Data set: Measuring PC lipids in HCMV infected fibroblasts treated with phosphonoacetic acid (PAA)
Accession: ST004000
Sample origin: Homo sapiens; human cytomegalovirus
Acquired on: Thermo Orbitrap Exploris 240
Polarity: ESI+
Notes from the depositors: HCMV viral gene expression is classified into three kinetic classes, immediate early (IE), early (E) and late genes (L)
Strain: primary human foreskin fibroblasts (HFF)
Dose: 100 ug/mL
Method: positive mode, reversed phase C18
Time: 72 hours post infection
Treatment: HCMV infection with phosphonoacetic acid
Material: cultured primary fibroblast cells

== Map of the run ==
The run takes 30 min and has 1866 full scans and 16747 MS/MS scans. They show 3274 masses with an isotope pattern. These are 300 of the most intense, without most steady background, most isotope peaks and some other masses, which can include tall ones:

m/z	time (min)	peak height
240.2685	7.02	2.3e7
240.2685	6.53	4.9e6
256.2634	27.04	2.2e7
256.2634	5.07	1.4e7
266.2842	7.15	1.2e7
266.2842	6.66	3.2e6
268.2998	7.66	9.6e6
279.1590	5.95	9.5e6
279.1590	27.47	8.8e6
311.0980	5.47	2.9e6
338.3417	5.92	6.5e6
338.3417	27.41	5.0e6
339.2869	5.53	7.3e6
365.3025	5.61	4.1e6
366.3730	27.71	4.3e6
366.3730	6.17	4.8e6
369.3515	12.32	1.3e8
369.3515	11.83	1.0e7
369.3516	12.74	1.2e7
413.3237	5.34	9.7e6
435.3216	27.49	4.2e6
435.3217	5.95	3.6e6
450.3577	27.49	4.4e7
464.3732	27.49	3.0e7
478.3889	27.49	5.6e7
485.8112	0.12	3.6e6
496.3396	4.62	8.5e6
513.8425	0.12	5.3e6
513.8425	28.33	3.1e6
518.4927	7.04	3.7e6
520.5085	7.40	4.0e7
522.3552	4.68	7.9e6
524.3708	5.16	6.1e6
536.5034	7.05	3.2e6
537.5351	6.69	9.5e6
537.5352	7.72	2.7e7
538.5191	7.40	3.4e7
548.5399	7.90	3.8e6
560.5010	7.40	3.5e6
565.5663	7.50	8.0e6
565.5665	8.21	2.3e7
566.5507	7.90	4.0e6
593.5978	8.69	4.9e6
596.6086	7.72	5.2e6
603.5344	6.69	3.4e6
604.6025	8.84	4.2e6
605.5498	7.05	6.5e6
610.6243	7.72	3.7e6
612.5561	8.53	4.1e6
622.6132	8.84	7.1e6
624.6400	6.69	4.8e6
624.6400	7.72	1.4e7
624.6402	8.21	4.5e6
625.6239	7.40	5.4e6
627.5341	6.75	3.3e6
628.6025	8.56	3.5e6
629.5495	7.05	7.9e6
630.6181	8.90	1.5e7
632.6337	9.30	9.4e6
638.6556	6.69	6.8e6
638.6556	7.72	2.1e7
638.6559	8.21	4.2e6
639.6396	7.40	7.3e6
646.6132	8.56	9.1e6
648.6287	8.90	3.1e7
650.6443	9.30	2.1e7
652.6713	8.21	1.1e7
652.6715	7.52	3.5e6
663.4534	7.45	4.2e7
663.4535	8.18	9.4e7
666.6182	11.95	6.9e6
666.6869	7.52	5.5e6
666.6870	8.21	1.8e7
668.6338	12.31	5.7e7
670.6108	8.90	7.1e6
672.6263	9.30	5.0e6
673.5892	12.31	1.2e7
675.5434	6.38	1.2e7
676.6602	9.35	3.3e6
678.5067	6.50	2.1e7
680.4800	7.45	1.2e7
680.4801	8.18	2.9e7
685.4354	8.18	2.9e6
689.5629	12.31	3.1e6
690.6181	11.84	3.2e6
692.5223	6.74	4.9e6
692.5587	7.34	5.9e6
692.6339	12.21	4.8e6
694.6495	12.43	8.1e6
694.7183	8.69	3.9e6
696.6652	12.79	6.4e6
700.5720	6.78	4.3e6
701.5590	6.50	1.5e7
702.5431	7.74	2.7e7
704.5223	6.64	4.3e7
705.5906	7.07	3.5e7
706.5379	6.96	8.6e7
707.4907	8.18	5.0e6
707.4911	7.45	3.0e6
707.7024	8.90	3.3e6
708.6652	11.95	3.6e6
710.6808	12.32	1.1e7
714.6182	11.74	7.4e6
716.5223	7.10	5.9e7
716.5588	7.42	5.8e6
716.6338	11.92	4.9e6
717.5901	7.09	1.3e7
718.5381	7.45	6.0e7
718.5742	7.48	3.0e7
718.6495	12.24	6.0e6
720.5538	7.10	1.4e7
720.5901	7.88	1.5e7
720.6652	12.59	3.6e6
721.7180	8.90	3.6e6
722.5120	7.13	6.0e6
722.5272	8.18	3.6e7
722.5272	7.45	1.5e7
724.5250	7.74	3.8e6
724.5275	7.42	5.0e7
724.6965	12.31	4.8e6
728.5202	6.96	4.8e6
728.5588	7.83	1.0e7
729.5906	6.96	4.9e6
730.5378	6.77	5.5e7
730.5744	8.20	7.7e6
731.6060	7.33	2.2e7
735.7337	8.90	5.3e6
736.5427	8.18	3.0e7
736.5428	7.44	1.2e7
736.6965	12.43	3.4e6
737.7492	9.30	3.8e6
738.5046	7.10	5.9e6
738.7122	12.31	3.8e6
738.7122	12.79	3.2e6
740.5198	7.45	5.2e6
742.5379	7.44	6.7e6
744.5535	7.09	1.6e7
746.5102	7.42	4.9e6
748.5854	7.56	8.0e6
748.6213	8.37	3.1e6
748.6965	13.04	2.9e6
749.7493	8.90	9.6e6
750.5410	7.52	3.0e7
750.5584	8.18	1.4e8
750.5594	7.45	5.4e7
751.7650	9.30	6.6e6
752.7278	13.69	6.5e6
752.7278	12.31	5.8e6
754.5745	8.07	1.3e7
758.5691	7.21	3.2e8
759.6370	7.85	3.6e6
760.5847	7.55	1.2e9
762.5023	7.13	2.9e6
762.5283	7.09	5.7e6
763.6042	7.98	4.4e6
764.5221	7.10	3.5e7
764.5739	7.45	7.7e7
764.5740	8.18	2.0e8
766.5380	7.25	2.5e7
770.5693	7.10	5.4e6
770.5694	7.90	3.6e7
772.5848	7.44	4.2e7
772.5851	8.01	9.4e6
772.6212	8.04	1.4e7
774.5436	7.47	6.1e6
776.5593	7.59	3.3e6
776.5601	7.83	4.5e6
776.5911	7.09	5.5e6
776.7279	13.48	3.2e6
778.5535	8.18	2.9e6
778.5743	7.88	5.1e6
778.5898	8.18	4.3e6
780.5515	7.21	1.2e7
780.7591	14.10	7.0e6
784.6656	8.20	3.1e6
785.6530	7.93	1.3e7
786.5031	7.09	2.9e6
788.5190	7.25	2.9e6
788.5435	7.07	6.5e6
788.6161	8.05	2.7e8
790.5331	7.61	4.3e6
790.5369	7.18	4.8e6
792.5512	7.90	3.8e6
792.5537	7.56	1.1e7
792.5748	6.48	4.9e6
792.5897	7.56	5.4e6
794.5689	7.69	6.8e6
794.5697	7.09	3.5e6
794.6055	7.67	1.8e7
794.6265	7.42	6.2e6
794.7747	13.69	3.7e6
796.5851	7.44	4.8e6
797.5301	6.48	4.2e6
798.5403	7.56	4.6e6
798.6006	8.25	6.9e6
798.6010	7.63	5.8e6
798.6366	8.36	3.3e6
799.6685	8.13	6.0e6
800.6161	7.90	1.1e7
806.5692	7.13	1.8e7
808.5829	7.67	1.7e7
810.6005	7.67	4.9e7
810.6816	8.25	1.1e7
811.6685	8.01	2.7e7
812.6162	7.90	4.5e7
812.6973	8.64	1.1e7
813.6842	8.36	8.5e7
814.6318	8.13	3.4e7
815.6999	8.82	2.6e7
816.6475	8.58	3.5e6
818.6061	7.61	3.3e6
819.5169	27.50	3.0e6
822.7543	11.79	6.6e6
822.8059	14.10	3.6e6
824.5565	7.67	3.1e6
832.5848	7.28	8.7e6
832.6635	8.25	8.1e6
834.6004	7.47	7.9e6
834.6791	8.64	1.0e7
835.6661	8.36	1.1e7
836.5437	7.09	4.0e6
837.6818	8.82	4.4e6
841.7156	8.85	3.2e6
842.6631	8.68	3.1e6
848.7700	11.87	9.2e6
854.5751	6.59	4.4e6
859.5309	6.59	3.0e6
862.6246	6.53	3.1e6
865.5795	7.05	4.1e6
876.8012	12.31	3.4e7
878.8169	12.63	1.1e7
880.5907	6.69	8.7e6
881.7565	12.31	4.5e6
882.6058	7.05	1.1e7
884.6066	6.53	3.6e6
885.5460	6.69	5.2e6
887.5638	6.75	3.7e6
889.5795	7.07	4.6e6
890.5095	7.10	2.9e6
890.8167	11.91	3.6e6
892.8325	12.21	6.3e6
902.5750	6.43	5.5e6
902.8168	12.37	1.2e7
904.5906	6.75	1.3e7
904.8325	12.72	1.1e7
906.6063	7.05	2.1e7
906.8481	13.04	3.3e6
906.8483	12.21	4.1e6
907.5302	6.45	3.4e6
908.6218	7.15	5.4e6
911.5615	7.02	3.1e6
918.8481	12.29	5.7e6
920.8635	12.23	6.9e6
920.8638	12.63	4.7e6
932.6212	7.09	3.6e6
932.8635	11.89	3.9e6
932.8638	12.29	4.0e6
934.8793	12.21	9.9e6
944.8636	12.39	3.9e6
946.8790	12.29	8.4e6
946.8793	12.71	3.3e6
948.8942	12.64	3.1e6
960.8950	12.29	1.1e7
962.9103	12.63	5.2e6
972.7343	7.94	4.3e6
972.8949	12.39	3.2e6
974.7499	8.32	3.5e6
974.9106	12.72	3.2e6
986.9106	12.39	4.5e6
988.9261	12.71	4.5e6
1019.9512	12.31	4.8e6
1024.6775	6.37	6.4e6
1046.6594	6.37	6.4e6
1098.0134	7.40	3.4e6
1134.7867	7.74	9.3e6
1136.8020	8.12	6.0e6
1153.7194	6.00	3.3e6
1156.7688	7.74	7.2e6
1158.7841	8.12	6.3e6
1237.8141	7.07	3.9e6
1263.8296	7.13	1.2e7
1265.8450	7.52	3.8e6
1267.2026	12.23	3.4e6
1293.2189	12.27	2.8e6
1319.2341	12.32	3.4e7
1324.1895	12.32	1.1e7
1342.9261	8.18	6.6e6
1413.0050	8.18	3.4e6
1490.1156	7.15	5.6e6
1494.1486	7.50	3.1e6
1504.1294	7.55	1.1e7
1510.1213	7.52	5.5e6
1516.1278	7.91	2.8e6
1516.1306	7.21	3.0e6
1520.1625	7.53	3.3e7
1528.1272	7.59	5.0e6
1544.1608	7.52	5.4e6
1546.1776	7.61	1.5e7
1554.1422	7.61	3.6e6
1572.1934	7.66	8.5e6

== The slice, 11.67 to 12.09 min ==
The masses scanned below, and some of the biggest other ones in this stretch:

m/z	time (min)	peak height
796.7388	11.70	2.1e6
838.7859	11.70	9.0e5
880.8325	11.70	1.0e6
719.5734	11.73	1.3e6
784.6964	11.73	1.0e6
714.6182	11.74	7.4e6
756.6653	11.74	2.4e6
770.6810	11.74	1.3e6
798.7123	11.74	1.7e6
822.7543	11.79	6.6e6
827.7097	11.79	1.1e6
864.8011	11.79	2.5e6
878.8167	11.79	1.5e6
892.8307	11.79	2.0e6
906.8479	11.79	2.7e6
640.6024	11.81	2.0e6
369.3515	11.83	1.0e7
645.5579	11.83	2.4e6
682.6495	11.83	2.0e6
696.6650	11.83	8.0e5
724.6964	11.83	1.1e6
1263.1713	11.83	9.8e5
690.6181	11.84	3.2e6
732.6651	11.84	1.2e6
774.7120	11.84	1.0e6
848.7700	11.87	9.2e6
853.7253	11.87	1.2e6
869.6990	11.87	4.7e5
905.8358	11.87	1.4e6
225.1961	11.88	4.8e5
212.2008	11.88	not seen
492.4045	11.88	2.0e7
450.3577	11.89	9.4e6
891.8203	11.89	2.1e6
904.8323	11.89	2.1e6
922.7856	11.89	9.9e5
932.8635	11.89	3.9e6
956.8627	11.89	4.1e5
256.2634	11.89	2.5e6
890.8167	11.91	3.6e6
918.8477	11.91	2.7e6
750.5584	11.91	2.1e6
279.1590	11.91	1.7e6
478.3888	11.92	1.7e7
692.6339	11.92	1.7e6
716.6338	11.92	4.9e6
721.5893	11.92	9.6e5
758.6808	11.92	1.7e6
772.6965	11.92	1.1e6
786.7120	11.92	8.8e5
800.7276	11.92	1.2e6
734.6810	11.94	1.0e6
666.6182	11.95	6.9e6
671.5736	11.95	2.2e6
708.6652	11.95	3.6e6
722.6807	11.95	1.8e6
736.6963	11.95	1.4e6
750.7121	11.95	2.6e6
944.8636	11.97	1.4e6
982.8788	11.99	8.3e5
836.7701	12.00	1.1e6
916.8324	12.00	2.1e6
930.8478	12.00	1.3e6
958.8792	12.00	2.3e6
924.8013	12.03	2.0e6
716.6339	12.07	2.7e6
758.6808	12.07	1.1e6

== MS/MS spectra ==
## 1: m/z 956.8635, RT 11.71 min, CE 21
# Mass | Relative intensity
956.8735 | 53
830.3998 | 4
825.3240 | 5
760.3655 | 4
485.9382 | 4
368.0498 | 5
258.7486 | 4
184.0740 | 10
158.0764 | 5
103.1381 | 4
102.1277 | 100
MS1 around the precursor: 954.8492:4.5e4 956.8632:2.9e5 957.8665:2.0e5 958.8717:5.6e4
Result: Tentative composition C61H114NO6+.

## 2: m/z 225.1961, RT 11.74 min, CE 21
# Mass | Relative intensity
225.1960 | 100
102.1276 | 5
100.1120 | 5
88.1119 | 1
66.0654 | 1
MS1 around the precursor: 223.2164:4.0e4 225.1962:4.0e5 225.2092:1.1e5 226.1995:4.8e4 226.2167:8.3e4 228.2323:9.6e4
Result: Best structure, with high confidence: Dicyclohexylurea, O=C(NC1CCCCC1)NC1CCCCC1 (C13H24N2O, [M+H]+). Class: Organic carbonic acids and derivatives.
Possible structures for C13H24N2O [M+H]+ (probability):
- 0.92 Dicyclohexylurea, O=C(NC1CCCCC1)NC1CCCCC1
- 0.08 not listed
Assigned peaks:
- 88.1119 C5H14N+
- 100.1120 C6H14N+ (piece *NC1CCCCC1)
- 102.1276 C6H16N+
- 225.1960 C13H25N2O+ (precursor)

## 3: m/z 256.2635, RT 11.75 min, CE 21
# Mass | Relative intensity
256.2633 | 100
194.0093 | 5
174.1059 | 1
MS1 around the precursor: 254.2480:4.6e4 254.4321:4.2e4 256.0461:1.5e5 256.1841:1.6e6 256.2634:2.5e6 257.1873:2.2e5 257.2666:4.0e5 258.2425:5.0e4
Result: Ion formula C16H34NO+; adduct and structure open. Possibly formed in the source.

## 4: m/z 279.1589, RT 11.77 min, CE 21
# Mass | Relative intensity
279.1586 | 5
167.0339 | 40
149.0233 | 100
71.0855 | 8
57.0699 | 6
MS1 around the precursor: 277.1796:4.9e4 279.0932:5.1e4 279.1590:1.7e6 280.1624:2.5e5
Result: [M+H]+ of C16H22O4; best candidate, uncertain: MEHP, CCCCC(CC)COC(=O)c1ccccc1C(=O)O. Class: Benzene and substituted derivatives.
Possible structures for C16H22O4 [M+H]+ (probability):
- 0.67 MEHP, CCCCC(CC)COC(=O)c1ccccc1C(=O)O
- 0.04 Octyl hydrogen phthalate, CCCCCCCCOC(=O)c1ccccc1C(=O)O
- 0.29 not listed
Assigned peaks:
- 57.0699 C4H9+
- 71.0855 C5H11+
- 149.0233 C8H5O3+
- 167.0339 C8H7O4+
- 279.1586 C16H23O4+ (precursor)

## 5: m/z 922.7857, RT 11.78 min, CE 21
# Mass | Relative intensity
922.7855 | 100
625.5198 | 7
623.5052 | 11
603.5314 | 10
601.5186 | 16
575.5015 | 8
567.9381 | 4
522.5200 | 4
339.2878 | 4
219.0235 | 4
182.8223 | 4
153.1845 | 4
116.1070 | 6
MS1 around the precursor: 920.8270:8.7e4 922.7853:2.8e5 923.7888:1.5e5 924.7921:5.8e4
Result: Ion formula C59H104NO6+; adduct and structure open.

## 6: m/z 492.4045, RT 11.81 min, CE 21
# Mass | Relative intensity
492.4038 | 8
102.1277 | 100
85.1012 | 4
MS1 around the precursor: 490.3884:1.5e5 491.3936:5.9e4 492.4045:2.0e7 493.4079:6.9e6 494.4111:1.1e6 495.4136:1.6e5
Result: Tentative composition C30H54NO4+.
Assigned peaks:
- 85.1012 C6H13+
- 102.1277 C6H16N+
- 492.4038 C30H54NO4+ (precursor)

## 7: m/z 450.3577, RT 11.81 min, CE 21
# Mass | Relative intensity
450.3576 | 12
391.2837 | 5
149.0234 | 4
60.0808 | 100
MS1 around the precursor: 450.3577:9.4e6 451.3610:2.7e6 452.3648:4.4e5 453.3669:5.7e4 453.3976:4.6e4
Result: Ion formula C27H48NO4+; adduct and structure open.
Assigned peaks:
- 60.0808 C3H10N+
- 391.2837 C24H39O4+
- 450.3576 C27H48NO4+ (precursor)

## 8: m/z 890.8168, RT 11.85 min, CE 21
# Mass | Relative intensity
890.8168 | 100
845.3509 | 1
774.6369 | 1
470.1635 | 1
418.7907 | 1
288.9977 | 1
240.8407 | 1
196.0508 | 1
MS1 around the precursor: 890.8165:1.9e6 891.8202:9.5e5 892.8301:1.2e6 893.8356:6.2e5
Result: Tentative composition C56H108NO6+. This scan alone may not settle the call.

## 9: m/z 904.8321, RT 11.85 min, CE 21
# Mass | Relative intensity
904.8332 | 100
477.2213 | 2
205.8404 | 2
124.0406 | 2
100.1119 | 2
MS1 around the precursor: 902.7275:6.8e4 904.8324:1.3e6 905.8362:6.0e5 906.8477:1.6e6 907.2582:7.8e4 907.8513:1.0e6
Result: Tentative composition C57H110NO6+.

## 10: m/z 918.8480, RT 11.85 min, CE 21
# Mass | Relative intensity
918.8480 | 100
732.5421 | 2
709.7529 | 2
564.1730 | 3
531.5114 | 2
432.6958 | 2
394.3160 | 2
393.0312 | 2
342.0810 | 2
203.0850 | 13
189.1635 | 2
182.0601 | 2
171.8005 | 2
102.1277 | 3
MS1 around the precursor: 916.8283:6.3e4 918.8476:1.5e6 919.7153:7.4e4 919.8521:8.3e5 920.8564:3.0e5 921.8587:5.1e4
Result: Tentative composition C58H112NO6+.
Assigned peaks:
- 182.0601 C12H8NO+
- 189.1635 C14H21+
- 203.0850 C16H11+
- 394.3160 C20H44NO6+
- 918.8480 C58H112NO6+ (precursor)

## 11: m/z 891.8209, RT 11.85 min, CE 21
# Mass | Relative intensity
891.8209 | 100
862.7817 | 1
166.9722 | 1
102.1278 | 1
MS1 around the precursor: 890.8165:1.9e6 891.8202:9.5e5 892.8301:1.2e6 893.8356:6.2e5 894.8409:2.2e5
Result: Tentative composition C56H108NO6+. The selected precursor is its M+1 isotope peak.

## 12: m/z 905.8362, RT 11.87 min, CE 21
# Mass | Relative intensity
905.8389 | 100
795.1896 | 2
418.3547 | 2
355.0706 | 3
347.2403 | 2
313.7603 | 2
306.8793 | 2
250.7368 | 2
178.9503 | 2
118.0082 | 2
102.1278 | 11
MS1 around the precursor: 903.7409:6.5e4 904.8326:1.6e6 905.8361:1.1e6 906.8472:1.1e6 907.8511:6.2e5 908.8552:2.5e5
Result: Tentative composition C57H110NO6+. The selected precursor is its M+1 isotope peak.

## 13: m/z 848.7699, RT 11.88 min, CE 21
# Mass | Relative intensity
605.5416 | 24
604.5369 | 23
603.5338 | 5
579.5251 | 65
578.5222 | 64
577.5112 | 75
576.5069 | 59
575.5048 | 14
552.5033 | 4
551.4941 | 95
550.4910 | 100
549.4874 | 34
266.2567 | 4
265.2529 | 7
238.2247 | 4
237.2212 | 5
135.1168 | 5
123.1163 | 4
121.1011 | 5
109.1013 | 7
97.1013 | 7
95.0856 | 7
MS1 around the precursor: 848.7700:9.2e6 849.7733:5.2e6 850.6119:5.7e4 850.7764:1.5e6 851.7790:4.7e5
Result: Level 3: TG 50:2 | C53H98O6 | [M+NH4]+.
Assigned peaks:
- 95.0856 C7H11+
- 97.1013 C7H13+
- 109.1013 C8H13+
- 121.1011 C9H13+
- 123.1163 C9H15+
- 135.1168 C10H15+
- 237.2212 C16H29O+
- 265.2529 C18H33O+
- 549.4874 C35H65O4+
- 575.5048 C37H67O4+
- 603.5338 C39H71O4+

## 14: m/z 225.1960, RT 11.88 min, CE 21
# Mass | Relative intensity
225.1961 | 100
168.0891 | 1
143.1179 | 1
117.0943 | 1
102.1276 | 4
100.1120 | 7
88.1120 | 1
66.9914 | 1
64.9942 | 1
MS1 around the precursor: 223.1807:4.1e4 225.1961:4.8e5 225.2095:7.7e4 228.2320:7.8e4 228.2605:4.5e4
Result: Best structure, with high confidence: Dicyclohexylurea, O=C(NC1CCCCC1)NC1CCCCC1 (C13H24N2O, [M+H]+). Class: Organic carbonic acids and derivatives.
Possible structures for C13H24N2O [M+H]+ (probability):
- 0.91 Dicyclohexylurea, O=C(NC1CCCCC1)NC1CCCCC1
- 0.09 not listed
Assigned peaks:
- 88.1120 C5H14N+
- 100.1120 C6H14N+ (piece *NC1CCCCC1)
- 102.1276 C6H16N+
- 143.1179 C7H15N2O+ (piece *NC(=O)NC1CCCCC1)
- 225.1961 C13H25N2O+ (precursor)

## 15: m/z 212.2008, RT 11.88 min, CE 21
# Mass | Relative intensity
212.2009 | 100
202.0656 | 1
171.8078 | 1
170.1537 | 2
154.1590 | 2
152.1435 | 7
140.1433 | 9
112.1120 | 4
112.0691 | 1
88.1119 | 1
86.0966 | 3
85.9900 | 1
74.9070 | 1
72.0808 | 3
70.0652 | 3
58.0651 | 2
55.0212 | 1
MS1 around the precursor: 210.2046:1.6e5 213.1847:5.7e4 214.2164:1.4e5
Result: Ion formula C13H26NO+; adduct and structure open.
Assigned peaks:
- 58.0651 C3H8N+
- 70.0652 C4H8N+
- 72.0808 C4H10N+
- 86.0966 C5H12N+
- 88.1119 C5H14N+
- 112.1120 C7H14N+
- 140.1433 C9H18N+
- 152.1435 C10H18N+
- 154.1590 C10H20N+
- 170.1537 C10H20NO+
- 212.2009 C13H26NO+ (precursor)

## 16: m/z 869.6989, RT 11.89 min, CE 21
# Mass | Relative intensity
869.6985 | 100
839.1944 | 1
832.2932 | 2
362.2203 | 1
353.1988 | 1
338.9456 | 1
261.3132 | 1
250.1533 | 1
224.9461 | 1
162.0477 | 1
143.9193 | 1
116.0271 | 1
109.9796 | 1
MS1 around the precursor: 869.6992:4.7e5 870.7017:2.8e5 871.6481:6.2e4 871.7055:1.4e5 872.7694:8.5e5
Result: Comes out with scan 13, and the two masses fit one molecule, C53H98O6, as [M+NH4]+ there and [M+K]+ here. So this ion is probably C53H98KO6+.

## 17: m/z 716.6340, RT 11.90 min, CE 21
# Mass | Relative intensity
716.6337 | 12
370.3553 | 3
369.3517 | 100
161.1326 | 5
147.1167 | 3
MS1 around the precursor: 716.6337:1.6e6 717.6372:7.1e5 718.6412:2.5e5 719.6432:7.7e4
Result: Fragments are those of a cholesteryl ester. Mass fits CE 22:5, C49H78O2, as [M+NH4]+.
Assigned peaks:
- 161.1326 C12H17+
- 369.3517 C27H45+
- 716.6337 C49H82NO2+ (precursor)

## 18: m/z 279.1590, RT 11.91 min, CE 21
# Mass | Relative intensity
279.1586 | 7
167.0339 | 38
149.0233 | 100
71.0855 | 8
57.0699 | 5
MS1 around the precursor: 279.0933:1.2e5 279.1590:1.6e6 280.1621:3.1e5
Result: [M+H]+ of C16H22O4; best candidate, uncertain: MEHP, CCCCC(CC)COC(=O)c1ccccc1C(=O)O.
Possible structures for C16H22O4 [M+H]+ (probability):
- 0.67 MEHP, CCCCC(CC)COC(=O)c1ccccc1C(=O)O
- 0.04 Octyl hydrogen phthalate, CCCCCCCCOC(=O)c1ccccc1C(=O)O
- 0.29 not listed
Assigned peaks:
- 57.0699 C4H9+
- 71.0855 C5H11+
- 149.0233 C8H5O3+
- 167.0339 C8H7O4+
- 279.1586 C16H23O4+ (precursor)

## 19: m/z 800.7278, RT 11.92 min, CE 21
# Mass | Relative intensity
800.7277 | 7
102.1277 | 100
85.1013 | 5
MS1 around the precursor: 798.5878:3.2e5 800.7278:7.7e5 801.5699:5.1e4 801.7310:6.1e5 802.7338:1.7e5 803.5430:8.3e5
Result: No formula scored well. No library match.

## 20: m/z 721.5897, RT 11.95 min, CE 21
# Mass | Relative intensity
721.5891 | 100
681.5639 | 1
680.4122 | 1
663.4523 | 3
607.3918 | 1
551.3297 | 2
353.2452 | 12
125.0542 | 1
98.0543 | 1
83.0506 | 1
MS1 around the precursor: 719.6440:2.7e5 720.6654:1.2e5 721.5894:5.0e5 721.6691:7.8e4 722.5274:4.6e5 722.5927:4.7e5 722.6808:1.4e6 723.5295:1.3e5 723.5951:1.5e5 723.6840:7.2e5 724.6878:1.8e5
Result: Elutes with scan 17, and the two masses fit one molecule, C49H78O2, as [M+NH4]+ there and [M+Na]+ here. Likely the lipid CE 22:5 (C49H78O2, [M+Na]+). Another ion of the same compound would help confirm this.
Assigned peaks:
- 353.2452 C22H34NaO2+
- 721.5891 C49H78NaO2+ (precursor)

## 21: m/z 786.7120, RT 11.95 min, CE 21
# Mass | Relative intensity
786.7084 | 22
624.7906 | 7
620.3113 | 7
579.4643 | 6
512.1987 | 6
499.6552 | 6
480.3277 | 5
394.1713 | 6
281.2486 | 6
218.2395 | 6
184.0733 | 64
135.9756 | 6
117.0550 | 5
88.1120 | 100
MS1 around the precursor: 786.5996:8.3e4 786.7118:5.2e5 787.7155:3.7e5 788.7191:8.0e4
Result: No formula scored well. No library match.

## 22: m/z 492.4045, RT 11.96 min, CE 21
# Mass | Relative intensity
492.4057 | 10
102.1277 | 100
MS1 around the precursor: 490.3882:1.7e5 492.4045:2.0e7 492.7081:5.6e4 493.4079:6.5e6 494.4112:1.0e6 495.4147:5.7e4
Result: Tentative composition C30H54NO4+. This scan alone may not settle the call.

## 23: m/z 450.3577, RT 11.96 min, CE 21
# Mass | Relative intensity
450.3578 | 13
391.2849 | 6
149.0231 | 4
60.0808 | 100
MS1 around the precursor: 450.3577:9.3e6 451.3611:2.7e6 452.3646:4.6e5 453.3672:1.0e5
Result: Ion formula C27H48NO4+; adduct and structure open.
Assigned peaks:
- 60.0808 C3H10N+
- 391.2849 C24H39O4+
- 450.3578 C27H48NO4+ (precursor)

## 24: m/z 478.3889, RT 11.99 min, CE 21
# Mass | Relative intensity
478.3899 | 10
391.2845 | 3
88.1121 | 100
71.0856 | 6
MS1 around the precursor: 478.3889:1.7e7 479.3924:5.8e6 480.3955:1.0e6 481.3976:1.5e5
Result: Tentative composition C29H52NO4+.
Assigned peaks:
- 71.0856 C5H11+
- 88.1121 C5H14N+
- 478.3899 C29H52NO4+ (precursor)

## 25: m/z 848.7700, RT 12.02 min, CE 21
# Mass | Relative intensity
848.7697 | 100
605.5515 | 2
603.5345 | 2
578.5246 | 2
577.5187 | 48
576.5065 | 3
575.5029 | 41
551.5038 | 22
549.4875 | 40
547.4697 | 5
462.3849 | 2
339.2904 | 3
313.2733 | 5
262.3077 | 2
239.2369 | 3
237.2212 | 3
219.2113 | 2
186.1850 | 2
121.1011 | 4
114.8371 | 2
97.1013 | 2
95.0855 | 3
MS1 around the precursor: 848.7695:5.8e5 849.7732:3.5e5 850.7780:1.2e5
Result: Lipid: TG 50:2 (C53H98O6, [M+NH4]+).
Assigned peaks:
- 95.0855 C7H11+
- 97.1013 C7H13+
- 121.1011 C9H13+
- 186.1850 C11H24NO+
- 219.2113 C16H27+
- 237.2212 C16H29O+
- 239.2369 C16H31O+
- 313.2733 C19H37O3+
- 549.4875 C35H65O4+
- 551.5038 C35H67O4+
- 575.5029 C37H67O4+
- 577.5187 C37H69O4+
- 603.5345 C39H71O4+
- 605.5515 C39H73O4+
- 848.7697 C53H102NO6+ (precursor)

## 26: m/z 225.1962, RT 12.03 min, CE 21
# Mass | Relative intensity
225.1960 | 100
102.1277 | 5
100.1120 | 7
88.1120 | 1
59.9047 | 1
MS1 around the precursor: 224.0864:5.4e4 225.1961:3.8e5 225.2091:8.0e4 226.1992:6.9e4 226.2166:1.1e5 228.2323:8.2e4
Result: Best structure, with high confidence: Dicyclohexylurea, O=C(NC1CCCCC1)NC1CCCCC1 (C13H24N2O, [M+H]+). Class: Organic carbonic acids and derivatives.
Possible structures for C13H24N2O [M+H]+ (probability):
- 0.92 Dicyclohexylurea, O=C(NC1CCCCC1)NC1CCCCC1
- 0.08 not listed
Assigned peaks:
- 88.1120 C5H14N+
- 100.1120 C6H14N+ (piece *NC1CCCCC1)
- 102.1277 C6H16N+
- 225.1960 C13H25N2O+ (precursor)

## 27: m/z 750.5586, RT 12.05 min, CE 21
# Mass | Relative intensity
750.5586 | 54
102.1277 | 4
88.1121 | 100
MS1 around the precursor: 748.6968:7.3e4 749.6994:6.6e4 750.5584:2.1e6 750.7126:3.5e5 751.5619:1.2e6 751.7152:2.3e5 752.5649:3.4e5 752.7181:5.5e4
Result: Tentative formulas, best first: C47H77NO4P+, score 0.24. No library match.

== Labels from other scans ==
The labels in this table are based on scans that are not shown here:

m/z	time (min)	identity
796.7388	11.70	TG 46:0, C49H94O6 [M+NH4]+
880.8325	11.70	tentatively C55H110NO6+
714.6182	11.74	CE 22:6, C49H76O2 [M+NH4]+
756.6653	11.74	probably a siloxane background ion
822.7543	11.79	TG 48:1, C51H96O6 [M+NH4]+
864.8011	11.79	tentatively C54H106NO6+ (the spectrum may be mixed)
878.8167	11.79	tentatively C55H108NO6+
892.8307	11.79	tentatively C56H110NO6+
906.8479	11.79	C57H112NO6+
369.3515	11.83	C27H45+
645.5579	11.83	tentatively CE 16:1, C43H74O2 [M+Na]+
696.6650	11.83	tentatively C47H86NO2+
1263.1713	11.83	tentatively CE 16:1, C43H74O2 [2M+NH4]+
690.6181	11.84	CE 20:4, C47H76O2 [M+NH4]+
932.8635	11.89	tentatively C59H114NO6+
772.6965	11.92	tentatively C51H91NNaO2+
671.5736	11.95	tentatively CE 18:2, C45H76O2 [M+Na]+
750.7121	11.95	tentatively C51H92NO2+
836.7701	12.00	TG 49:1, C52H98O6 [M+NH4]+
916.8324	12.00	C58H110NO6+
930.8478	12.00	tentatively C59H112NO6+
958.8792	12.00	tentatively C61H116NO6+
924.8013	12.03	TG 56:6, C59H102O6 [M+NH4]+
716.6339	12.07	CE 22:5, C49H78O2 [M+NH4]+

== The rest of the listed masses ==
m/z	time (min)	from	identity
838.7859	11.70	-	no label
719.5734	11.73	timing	probably [M+Na]+ of the molecule that gives 714.6182 (CE 22:6)
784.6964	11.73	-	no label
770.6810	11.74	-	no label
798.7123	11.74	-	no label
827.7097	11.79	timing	probably [M+Na]+ of the molecule that gives 822.7543 (TG 48:1)
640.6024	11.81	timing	probably [M+NH4]+ of the molecule that gives 645.5579 (tentatively CE 16:1)
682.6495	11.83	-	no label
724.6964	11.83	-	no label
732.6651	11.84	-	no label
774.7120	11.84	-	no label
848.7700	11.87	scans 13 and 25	TG 50:2, C53H98O6 [M+NH4]+
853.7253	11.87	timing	probably [M+Na]+ of the molecule that gives 848.7700 (TG 50:2)
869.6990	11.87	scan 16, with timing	probably [M+K]+ of the molecule that gives 848.7700 (TG 50:2)
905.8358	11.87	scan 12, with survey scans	probably an isotope peak of 904.8323
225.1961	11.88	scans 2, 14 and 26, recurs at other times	Dicyclohexylurea, C13H24N2O [M+H]+, usually a lab contaminant (perhaps background, or a peak's tail)
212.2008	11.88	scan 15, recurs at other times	C13H26NO+ (not in the survey scan, so doubtful) (perhaps background, or a peak's tail)
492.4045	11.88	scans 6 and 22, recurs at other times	tentatively C30H54NO4+ (perhaps background, or a peak's tail)
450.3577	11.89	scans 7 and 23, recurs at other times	C27H48NO4+ (perhaps background, or a peak's tail)
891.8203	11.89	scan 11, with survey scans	probably an isotope peak of 890.8167
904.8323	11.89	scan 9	tentatively C57H110NO6+
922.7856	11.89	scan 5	probably C59H104NO6+
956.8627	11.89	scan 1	tentatively C61H114NO6+
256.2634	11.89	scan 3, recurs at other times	probably C16H34NO+ (perhaps background, or a peak's tail)
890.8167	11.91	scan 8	tentatively C56H108NO6+
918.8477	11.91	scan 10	tentatively C58H112NO6+
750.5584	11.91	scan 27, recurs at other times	no label (perhaps background, or a peak's tail)
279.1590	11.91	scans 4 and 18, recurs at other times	tentatively MEHP, C16H22O4 [M+H]+, usually a lab contaminant (perhaps background, or a peak's tail)
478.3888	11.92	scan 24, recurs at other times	tentatively C29H52NO4+ (perhaps background, or a peak's tail)
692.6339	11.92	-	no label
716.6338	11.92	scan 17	CE 22:5, C49H78O2 [M+NH4]+
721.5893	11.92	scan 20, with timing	probably [M+Na]+ of the molecule that gives 716.6338 (CE 22:5)
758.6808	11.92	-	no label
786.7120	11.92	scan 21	no label
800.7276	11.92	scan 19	no label
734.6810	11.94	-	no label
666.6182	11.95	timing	probably [M+NH4]+ of the molecule that gives 671.5736 (tentatively CE 18:2)
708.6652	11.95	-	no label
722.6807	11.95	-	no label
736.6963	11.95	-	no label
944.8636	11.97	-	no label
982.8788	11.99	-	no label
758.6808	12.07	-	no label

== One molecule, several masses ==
- At 11.74 min, 2 masses probably come from one molecule, CE 22:6 (C49H76O2): 714.6182 [M+NH4]+ and 719.5734 [M+Na]+.
- At 11.79 min, 2 masses probably come from one molecule, TG 48:1 (C51H96O6): 822.7543 [M+NH4]+ and 827.7097 [M+Na]+.
- At 11.83 min, 2 masses probably come from one molecule, tentatively CE 16:1 (C43H74O2): 645.5579 [M+Na]+ and 640.6024 [M+NH4]+.
- At 11.87 min, 3 masses probably come from one molecule, TG 50:2 (C53H98O6): 848.7700 [M+NH4]+, 853.7253 [M+Na]+ and 869.6990 [M+K]+.
- At 11.92 min, 2 masses probably come from one molecule, CE 22:5 (C49H78O2): 716.6338 [M+NH4]+ and 721.5893 [M+Na]+.
- At 11.95 min, 2 masses probably come from one molecule, tentatively CE 18:2 (C45H76O2): 671.5736 [M+Na]+ and 666.6182 [M+NH4]+.